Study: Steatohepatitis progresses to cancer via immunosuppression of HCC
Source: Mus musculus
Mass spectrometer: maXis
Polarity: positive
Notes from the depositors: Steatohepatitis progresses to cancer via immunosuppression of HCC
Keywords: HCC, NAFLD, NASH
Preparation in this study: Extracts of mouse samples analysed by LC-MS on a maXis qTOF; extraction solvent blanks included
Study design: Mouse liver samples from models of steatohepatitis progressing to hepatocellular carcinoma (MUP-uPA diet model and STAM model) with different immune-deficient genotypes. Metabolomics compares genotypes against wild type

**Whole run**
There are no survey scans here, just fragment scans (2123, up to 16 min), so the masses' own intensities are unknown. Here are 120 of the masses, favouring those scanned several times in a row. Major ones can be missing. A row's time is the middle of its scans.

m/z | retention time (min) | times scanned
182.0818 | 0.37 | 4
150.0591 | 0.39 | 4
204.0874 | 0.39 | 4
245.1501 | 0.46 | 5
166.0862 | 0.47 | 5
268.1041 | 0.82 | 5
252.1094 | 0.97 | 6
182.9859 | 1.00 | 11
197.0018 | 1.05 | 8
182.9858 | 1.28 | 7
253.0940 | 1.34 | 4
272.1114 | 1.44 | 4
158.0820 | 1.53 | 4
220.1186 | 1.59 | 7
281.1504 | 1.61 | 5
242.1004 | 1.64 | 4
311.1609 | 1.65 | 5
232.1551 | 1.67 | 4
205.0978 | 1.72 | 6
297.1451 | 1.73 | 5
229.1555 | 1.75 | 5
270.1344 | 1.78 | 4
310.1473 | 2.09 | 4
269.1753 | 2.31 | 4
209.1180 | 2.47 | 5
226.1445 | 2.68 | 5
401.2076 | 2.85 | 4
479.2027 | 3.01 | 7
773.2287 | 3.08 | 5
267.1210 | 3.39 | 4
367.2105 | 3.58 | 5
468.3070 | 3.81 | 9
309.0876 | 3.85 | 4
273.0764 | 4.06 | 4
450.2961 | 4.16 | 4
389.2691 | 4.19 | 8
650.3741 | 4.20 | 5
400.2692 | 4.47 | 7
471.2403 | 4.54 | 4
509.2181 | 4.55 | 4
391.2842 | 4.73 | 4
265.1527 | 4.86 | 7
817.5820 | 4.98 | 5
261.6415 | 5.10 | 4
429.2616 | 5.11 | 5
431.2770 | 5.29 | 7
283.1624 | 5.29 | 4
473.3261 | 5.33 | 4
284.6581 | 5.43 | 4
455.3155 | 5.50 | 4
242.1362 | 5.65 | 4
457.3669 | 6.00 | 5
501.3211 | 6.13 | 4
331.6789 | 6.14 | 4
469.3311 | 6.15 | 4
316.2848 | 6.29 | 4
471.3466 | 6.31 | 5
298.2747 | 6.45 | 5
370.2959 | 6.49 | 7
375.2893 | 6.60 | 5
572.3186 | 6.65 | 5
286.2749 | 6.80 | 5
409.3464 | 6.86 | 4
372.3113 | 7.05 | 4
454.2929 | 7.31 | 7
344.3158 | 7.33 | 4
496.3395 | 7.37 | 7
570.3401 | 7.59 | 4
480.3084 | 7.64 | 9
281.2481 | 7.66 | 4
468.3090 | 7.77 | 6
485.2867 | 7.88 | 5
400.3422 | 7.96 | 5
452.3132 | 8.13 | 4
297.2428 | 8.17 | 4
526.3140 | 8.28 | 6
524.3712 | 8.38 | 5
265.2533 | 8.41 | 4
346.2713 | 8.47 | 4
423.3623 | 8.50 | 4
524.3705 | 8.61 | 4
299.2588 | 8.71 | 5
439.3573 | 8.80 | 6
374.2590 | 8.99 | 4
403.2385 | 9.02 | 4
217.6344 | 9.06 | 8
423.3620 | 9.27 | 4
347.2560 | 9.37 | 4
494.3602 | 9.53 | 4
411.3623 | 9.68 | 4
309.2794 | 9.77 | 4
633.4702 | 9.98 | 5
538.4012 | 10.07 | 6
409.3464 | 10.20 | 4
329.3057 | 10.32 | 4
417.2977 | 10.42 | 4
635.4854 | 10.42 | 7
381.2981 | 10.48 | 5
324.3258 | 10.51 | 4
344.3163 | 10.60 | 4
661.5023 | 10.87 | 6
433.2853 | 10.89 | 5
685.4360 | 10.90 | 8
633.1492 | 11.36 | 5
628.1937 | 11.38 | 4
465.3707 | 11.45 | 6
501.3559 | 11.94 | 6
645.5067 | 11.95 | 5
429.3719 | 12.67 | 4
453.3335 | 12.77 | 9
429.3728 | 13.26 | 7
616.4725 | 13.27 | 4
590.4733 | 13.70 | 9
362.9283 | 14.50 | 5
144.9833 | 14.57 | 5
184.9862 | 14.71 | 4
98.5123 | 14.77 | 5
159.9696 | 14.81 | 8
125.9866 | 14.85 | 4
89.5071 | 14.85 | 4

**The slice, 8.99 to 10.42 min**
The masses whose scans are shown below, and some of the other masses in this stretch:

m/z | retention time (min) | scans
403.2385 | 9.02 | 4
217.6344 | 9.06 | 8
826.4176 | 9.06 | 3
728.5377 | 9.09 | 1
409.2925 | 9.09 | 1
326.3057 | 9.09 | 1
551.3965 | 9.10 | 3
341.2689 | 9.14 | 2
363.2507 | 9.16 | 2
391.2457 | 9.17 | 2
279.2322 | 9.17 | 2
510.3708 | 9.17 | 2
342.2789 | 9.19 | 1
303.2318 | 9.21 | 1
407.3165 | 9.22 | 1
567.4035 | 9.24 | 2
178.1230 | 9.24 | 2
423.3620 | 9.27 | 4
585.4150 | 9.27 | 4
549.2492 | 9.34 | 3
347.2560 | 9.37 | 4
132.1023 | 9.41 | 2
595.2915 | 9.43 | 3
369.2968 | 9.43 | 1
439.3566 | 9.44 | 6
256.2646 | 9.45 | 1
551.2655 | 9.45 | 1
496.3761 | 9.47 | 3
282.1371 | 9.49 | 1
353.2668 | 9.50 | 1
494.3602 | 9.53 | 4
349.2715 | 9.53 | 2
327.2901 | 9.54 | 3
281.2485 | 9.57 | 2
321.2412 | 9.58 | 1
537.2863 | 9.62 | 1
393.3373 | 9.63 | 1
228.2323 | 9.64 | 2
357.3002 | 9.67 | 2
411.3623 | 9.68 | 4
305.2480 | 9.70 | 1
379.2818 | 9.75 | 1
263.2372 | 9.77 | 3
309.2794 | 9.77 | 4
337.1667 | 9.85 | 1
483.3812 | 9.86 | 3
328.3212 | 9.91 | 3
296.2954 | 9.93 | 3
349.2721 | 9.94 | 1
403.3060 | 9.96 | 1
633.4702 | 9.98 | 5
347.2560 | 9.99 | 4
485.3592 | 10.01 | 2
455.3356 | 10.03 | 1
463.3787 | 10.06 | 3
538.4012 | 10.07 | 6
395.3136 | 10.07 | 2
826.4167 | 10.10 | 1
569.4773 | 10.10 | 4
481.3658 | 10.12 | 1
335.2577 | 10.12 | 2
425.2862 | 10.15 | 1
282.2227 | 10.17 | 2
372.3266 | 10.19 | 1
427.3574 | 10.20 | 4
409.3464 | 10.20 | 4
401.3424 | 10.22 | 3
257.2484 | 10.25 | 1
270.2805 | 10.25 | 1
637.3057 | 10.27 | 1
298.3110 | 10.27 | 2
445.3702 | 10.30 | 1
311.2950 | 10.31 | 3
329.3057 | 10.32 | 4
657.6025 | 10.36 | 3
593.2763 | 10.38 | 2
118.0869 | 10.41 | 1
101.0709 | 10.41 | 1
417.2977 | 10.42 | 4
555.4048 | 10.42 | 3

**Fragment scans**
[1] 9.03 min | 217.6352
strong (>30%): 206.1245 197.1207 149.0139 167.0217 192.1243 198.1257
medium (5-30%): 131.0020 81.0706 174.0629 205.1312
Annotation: No annotation.

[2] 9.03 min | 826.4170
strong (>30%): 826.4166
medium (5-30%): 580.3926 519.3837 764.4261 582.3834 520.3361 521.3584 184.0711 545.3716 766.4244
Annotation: No confident match or formula.

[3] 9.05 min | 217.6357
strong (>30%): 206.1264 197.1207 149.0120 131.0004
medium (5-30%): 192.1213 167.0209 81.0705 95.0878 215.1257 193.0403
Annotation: No confident match or formula.

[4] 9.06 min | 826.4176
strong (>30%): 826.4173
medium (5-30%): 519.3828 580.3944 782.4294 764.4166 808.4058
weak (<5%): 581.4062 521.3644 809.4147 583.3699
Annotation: Neutral losses: H2O to 808.4058, CO2 to 782.4294.

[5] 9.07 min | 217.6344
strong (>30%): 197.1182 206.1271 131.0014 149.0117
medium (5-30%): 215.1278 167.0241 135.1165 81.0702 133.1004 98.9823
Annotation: Unknown.

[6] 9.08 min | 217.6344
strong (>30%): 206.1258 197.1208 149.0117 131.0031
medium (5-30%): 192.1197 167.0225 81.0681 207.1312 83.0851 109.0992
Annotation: Not annotated.

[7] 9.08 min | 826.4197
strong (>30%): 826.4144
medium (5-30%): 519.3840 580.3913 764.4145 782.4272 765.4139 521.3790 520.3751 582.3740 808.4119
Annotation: Neutral losses: H2O to 808.4119, CO2 to 782.4272.

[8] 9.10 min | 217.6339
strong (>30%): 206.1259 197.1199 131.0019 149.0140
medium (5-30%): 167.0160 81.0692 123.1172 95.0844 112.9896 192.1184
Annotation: No annotation.

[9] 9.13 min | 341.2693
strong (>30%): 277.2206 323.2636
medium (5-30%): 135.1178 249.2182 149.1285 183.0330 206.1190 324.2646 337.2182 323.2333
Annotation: Ion formula probably C20H37O4+. Some main peaks are unassigned, so the spectrum may be mixed.

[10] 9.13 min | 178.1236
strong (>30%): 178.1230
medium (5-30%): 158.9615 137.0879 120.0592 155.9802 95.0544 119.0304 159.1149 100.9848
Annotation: Ion formula probably C11H16NO+. A better scan would help confirm this.

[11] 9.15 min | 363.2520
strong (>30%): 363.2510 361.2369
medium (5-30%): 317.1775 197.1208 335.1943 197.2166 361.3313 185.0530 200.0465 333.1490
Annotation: Ion formula probably C20H36NaO4+. A better scan would help confirm this.

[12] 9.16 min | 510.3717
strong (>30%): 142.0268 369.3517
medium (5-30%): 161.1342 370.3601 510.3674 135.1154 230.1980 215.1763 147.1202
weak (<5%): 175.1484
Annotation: [M+H]+ of C29H52NO4P; probably CC(C)CCCC(C)C1CCC2C3CC=C4CC(OP(=O)(O)OCCN)CCC4(C)C3CCC12C or a near isomer.
Chance of each structure for C29H52NO4P [M+H]+: CC(C)CCCC(C)C1CCC2C3CC=C4CC(OP(=O)(O)OCCN)CCC4(C)C3CCC12C, p=34%; none of these, p=66%
Peak assignments: m/z 510.3674 C29H53NO4P+ precursor; m/z 369.3517 C27H45+; m/z 175.1484 C13H19+; m/z 142.0268 C2H9NO4P+

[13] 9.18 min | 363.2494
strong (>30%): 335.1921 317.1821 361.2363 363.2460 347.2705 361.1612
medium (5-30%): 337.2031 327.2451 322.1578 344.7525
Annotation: Ion formula probably C20H36NaO4+. A better scan would help confirm this. Some main peaks are unassigned, so the spectrum may be mixed.

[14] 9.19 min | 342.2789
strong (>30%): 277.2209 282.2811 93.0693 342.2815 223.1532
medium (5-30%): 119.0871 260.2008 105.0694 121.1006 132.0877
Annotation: Ion formula probably C23H36NO+. A better scan would help confirm this. Some main peaks are unassigned, so the spectrum may be mixed.

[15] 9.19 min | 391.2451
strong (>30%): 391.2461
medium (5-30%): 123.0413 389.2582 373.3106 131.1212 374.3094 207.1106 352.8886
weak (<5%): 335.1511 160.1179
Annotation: Not annotated.

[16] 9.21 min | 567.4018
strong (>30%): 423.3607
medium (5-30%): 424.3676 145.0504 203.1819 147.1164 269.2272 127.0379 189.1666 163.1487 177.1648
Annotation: Ion formula probably C36H55O5+.
Chance of each structure for C36H56O6 [M+H-H2O]+: CC1=C(O)C(=O)CC(OC2CC(C)(C)CC3C4=CCC5C6(C)CCC(O)C(C)(CO)C6CCC5(C)C4(C)CCC23C)O1, p=14%; none of these, p=86%
Peak assignments: m/z 424.3676 C30H48O+•; m/z 423.3607 C30H47O+; m/z 269.2272 C20H29+; m/z 177.1648 C13H21+; m/z 163.1487 C12H19+; m/z 147.1164 C11H15+; m/z 145.0504 C6H9O4+

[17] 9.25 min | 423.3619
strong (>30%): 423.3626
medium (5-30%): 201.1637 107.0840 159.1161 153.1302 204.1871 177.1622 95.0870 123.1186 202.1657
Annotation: The ion is C30H47O+. A better scan would help confirm this.

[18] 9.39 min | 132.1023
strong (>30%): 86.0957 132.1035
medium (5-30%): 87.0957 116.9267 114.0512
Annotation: Ion C6H14NO2+, likely [M+H]+ of C6H13NO2; structure open.
Chance of each structure for C6H13NO2 [M+H]+: Leucine, CC(C)CC(N)C(=O)O, p=34%; none of these, p=66%
Peak assignments: m/z 132.1035 C6H14NO2+ precursor; m/z 86.0957 C5H12N+ (CH2O2 lost)

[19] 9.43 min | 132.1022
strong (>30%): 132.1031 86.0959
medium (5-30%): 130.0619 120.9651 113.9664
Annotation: Ion C6H14NO2+, likely [M+H]+ of C6H13NO2; structure open.
Peak assignments: m/z 132.1031 C6H14NO2+ precursor; m/z 86.0959 C5H12N+ (CH2O2 lost)

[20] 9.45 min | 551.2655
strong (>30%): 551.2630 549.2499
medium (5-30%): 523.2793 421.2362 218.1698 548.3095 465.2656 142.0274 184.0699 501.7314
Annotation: Neutral losses: C3H2O3 to 465.2656.

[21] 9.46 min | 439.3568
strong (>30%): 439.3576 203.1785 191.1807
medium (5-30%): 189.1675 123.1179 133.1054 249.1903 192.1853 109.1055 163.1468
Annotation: The ion is C30H47O2+. Likely class: Prenol lipids.
Peak assignments: m/z 439.3576 C30H47O2+ precursor; m/z 203.1785 C15H23+; m/z 191.1807 C14H23+; m/z 123.1179 C9H15+

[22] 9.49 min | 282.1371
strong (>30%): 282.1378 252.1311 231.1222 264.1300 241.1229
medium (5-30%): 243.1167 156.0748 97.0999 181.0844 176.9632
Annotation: Not annotated.

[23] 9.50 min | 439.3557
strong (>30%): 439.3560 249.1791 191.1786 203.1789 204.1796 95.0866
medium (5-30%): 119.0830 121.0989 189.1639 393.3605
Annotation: The ion is C30H47O2+.

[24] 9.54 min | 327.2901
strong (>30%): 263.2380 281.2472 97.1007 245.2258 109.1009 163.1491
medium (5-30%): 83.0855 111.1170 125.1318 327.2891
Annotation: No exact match. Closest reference: FA 18:2 ethyl ester ([M+H]+ 309.2788), shifted by +18.0106 (+H2O). That gives C20H39O3+. The link is tentative.
Peak assignments: m/z 327.2891 C20H39O3+ precursor; m/z 281.2472 C18H33O2+ (C2H6O lost); m/z 263.2380 C18H31O+; m/z 245.2258 C18H29+; m/z 163.1491 C12H19+; m/z 125.1318 C9H17+; m/z 111.1170 C8H15+; m/z 109.1009 C8H13+; m/z 97.1007 C7H13+; m/z 83.0855 C6H11+

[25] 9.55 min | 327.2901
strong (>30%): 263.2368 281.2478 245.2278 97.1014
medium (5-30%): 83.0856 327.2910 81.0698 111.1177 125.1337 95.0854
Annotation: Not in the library, but it fragments like FA 18:2 ethyl ester offset by +18.0106 = +H2O. Ion formula C20H39O3+. Reads as water added: a hydrated form, or a less dehydrated ion of the same compound. Treat the relationship as a lead only.
Peak assignments: m/z 327.2910 C20H39O3+ precursor; m/z 281.2478 C18H33O2+ (C2H6O lost); m/z 263.2368 C18H31O+; m/z 245.2278 C18H29+; m/z 125.1337 C9H17+; m/z 111.1177 C8H15+; m/z 97.1014 C7H13+; m/z 95.0854 C7H11+; m/z 83.0856 C6H11+; m/z 81.0698 C6H9+

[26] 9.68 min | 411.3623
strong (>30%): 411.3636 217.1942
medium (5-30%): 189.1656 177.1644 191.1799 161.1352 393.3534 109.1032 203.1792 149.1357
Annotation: The ion is C29H47O+.
Peak assignments: m/z 411.3636 C29H47O+ precursor; m/z 393.3534 C29H45+ (H2O lost); m/z 217.1942 C16H25+; m/z 203.1792 C15H23+; m/z 191.1799 C14H23+; m/z 177.1644 C13H21+

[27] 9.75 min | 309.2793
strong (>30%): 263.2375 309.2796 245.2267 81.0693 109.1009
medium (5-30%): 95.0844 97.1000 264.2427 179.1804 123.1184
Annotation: Ion C20H37O2+, likely [M+H]+ of C20H36O2; structure open. Likely class: Fatty Acyls.
Peak assignments: m/z 309.2796 C20H37O2+ precursor; m/z 263.2375 C18H31O+ (C2H6O lost); m/z 245.2267 C18H29+; m/z 179.1804 C13H23+; m/z 109.1009 C8H13+; m/z 81.0693 C6H9+

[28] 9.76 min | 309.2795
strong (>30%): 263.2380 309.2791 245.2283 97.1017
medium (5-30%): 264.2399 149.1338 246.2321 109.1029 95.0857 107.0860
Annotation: Ion C20H37O2+, likely [M+H]+ of C20H36O2; structure open. Likely class: Fatty Acyls.
Peak assignments: m/z 309.2791 C20H37O2+ precursor; m/z 263.2380 C18H31O+ (C2H6O lost); m/z 245.2283 C18H29+; m/z 149.1338 C11H17+; m/z 107.0860 C8H11+; m/z 97.1017 C7H13+; m/z 95.0857 C7H11+

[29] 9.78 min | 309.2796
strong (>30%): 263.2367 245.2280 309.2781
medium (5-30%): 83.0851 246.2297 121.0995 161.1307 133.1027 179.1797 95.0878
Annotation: Ion C20H37O2+, likely [M+H]+ of C20H36O2; structure open.
Peak assignments: m/z 309.2781 C20H37O2+ precursor; m/z 263.2367 C18H31O+ (C2H6O lost); m/z 245.2280 C18H29+; m/z 179.1797 C13H23+; m/z 83.0851 C6H11+

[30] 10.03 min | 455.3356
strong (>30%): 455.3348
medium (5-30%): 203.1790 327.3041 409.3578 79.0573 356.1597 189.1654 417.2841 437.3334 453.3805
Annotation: Ion formula probably C24H48NaO6+. Another ion of the same compound would help confirm this.

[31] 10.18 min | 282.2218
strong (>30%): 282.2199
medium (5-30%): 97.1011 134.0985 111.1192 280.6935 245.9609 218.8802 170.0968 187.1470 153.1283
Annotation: Ion formula probably C20H28N+.

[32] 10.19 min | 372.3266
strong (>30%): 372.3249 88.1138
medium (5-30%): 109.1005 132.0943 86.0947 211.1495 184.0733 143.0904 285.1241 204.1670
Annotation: Not annotated.

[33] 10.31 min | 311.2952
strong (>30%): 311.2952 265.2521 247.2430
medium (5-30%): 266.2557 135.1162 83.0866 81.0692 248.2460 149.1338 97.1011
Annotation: Ion C20H39O2+, likely [M+H]+ of C20H38O2; structure open.
Peak assignments: m/z 311.2952 C20H39O2+ precursor; m/z 265.2521 C18H33O+ (C2H6O lost); m/z 247.2430 C18H31+; m/z 149.1338 C11H17+; m/z 135.1162 C10H15+; m/z 97.1011 C7H13+; m/z 83.0866 C6H11+; m/z 81.0692 C6H9+

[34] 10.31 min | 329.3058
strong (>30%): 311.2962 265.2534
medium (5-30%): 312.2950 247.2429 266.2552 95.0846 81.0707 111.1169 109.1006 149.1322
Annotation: Level 3: related to the [M+H]+ ion of Methyl 12-hydroxyoctadecanoate, CCCCCCC(O)CCCCCCCCCCC(=O)OC, with +CH2 (+14.0157 Da). Likely C20H40O3, observed as [M+H]+. Treat the relationship as a lead only.
Peak assignments: m/z 311.2962 C20H39O2+ (H2O lost); m/z 265.2534 C18H33O+; m/z 247.2429 C18H31+; m/z 149.1322 C11H17+; m/z 111.1169 C8H15+; m/z 109.1006 C8H13+; m/z 95.0846 C7H11+; m/z 81.0707 C6H9+

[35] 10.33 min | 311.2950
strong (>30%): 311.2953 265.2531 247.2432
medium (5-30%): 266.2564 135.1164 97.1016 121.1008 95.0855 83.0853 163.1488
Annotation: Elutes with scan 34, and together they fit one molecule, C20H40O3, as [M+H]+ there and [M+H-H2O]+ here. Going by this scan only: FA 18:1 ethyl ester, C20H38O2, [M+H]+ (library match). Double-bond position and branching are not determined.
Peak assignments: m/z 311.2953 C20H39O2+ precursor; m/z 265.2531 C18H33O+ (C2H6O lost); m/z 247.2432 C18H31+; m/z 163.1488 C12H19+; m/z 135.1164 C10H15+; m/z 121.1008 C9H13+; m/z 97.1016 C7H13+; m/z 95.0855 C7H11+; m/z 83.0853 C6H11+

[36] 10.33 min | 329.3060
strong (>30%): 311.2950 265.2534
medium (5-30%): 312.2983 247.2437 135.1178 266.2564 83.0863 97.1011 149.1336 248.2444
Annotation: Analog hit: Methyl 12-hydroxyoctadecanoate | CCCCCCC(O)CCCCCCCCCCC(=O)OC | [M+H]+ | delta +14.0157 | +CH2. Formula C20H40O3, [M+H]+. Probably one more CH2 (methylated form or homolog); the site is not known. The link is tentative.
Peak assignments: m/z 311.2950 C20H39O2+ (H2O lost); m/z 265.2534 C18H33O+; m/z 247.2437 C18H31+; m/z 149.1336 C11H17+; m/z 135.1178 C10H15+; m/z 97.1011 C7H13+; m/z 83.0863 C6H11+

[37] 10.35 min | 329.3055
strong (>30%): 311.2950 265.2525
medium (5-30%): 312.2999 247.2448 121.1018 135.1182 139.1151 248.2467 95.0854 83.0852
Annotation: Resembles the [M+H]+ spectrum of Methyl 12-hydroxyoctadecanoate (CCCCCCC(O)CCCCCCCCCCC(=O)OC, m/z 315.2894); the precursor differs by +CH2. So [M+H]+ of C20H40O3. Probably one more CH2 (methylated form or homolog); the site is not known. The link is tentative.
Peak assignments: m/z 311.2950 C20H39O2+ (H2O lost); m/z 265.2525 C18H33O+; m/z 135.1182 C10H15+; m/z 121.1018 C9H13+; m/z 95.0854 C7H11+; m/z 83.0852 C6H11+

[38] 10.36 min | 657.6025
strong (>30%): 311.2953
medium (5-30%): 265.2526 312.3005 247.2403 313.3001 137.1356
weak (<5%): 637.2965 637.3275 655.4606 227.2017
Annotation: Comes out with scan 34, and together they fit one molecule, C20H40O3, as [M+H]+ there and [2M+H]+ here. That would make the ion C40H81O6+.
Peak assignments: m/z 311.2953 C20H39O2+; m/z 265.2526 C18H33O+

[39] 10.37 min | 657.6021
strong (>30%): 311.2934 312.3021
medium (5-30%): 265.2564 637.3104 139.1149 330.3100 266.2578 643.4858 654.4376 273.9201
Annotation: Elutes with scan 34, and together they fit one molecule, C20H40O3, as [M+H]+ there and [2M+H]+ here. So this ion is probably C40H81O6+.
Peak assignments: m/z 311.2934 C20H39O2+

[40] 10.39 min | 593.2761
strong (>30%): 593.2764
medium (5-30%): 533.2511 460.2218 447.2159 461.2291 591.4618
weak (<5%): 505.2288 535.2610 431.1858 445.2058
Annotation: Ion formula probably C35H37N4O5+.
Peak assignments: m/z 593.2764 C35H37N4O5+ precursor; m/z 535.2610 C34H35N2O4+ (CH2N2O lost); m/z 505.2288 C33H31NO4+•; m/z 461.2291 C27H31N3O4+•; m/z 460.2218 C27H30N3O4+; m/z 445.2058 C29H25N4O+

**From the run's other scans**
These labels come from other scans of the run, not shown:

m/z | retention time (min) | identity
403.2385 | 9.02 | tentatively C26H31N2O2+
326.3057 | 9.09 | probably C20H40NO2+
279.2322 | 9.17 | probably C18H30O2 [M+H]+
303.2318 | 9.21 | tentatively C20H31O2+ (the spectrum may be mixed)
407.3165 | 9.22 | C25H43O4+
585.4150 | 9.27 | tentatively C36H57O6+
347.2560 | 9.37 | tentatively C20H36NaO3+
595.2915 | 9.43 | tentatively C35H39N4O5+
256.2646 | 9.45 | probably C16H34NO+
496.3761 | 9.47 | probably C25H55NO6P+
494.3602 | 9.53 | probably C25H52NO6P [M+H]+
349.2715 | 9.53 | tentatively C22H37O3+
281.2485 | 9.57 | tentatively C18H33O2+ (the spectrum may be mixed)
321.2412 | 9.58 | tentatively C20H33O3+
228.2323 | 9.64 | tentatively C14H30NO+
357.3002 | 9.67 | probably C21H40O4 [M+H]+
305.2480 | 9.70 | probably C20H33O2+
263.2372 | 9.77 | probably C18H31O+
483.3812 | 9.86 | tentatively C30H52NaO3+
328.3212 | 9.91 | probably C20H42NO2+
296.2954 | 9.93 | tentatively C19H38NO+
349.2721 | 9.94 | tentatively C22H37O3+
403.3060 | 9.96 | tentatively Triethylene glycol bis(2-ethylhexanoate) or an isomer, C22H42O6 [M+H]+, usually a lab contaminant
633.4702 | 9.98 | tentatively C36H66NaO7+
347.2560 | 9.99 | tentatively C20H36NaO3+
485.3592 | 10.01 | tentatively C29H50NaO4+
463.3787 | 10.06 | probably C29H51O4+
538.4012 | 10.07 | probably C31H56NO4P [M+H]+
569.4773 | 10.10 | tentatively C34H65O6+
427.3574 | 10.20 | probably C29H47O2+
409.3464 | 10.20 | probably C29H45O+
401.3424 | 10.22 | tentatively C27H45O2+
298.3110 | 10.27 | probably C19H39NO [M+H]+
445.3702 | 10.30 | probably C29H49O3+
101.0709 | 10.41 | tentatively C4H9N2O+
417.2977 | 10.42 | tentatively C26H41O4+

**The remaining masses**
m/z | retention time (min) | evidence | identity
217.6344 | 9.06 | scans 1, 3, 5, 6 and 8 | not assigned
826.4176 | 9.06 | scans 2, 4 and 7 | not assigned
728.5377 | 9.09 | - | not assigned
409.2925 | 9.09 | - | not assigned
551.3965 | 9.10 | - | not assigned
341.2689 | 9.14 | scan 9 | tentatively C20H37O4+ (the spectrum may be mixed)
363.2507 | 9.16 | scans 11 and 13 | tentatively C20H36NaO4+
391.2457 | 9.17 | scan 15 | not assigned
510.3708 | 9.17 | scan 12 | likely CC(C)CCCC(C)C1CCC2C3CC=C4CC(OP(=O)(O)OCCN)CCC4(C)C3CCC12C or an isomer, C29H52NO4P [M+H]+
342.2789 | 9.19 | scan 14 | tentatively C23H36NO+ (the spectrum may be mixed)
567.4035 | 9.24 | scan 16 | tentatively C36H55O5+
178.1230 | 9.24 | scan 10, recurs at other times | tentatively C11H16NO+ (perhaps background, or a peak's tail)
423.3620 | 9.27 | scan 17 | probably C30H47O+
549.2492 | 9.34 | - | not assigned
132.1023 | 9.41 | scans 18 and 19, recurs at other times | probably C6H13NO2 [M+H]+ (perhaps background, or a peak's tail)
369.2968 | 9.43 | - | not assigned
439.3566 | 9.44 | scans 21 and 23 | C30H47O2+
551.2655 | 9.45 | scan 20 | not assigned
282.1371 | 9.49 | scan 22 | not assigned
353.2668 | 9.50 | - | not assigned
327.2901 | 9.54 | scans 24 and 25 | C20H39O3+
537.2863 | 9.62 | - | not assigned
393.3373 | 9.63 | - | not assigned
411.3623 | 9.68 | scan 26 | C29H47O+
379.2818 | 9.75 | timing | probably [M+Na]+ of the molecule that gives 357.3002 (C21H40O4)
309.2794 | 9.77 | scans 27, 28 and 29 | probably C20H36O2 [M+H]+
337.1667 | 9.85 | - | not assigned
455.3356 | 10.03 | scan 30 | tentatively C24H48NaO6+
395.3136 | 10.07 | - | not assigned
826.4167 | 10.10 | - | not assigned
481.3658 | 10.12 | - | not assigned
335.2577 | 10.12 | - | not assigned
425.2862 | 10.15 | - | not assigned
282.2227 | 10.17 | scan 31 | tentatively C20H28N+
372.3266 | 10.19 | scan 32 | not assigned
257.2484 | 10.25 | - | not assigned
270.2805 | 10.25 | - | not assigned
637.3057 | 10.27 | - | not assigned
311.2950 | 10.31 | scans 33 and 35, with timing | putatively FA 18:1 ethyl ester, C20H38O2 [M+H]+, though it may just be [M+H-H2O]+ of the molecule that gives 329.3057 (C20H40O3)
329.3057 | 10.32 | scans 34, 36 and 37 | probably C20H40O3 [M+H]+
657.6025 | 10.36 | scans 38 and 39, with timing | probably [2M+H]+ of the molecule that gives 329.3057 (C20H40O3)
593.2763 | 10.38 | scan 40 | tentatively C35H37N4O5+
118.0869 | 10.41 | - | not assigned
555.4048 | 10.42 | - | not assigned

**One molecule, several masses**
- At 9.67 min, 2 masses probably come from one molecule, C21H40O4: 357.3002 [M+H]+ and 379.2818 [M+Na]+.
- At 10.32 min, 2 masses probably come from one molecule, C20H40O3: 329.3057 [M+H]+ and 657.6025 [2M+H]+.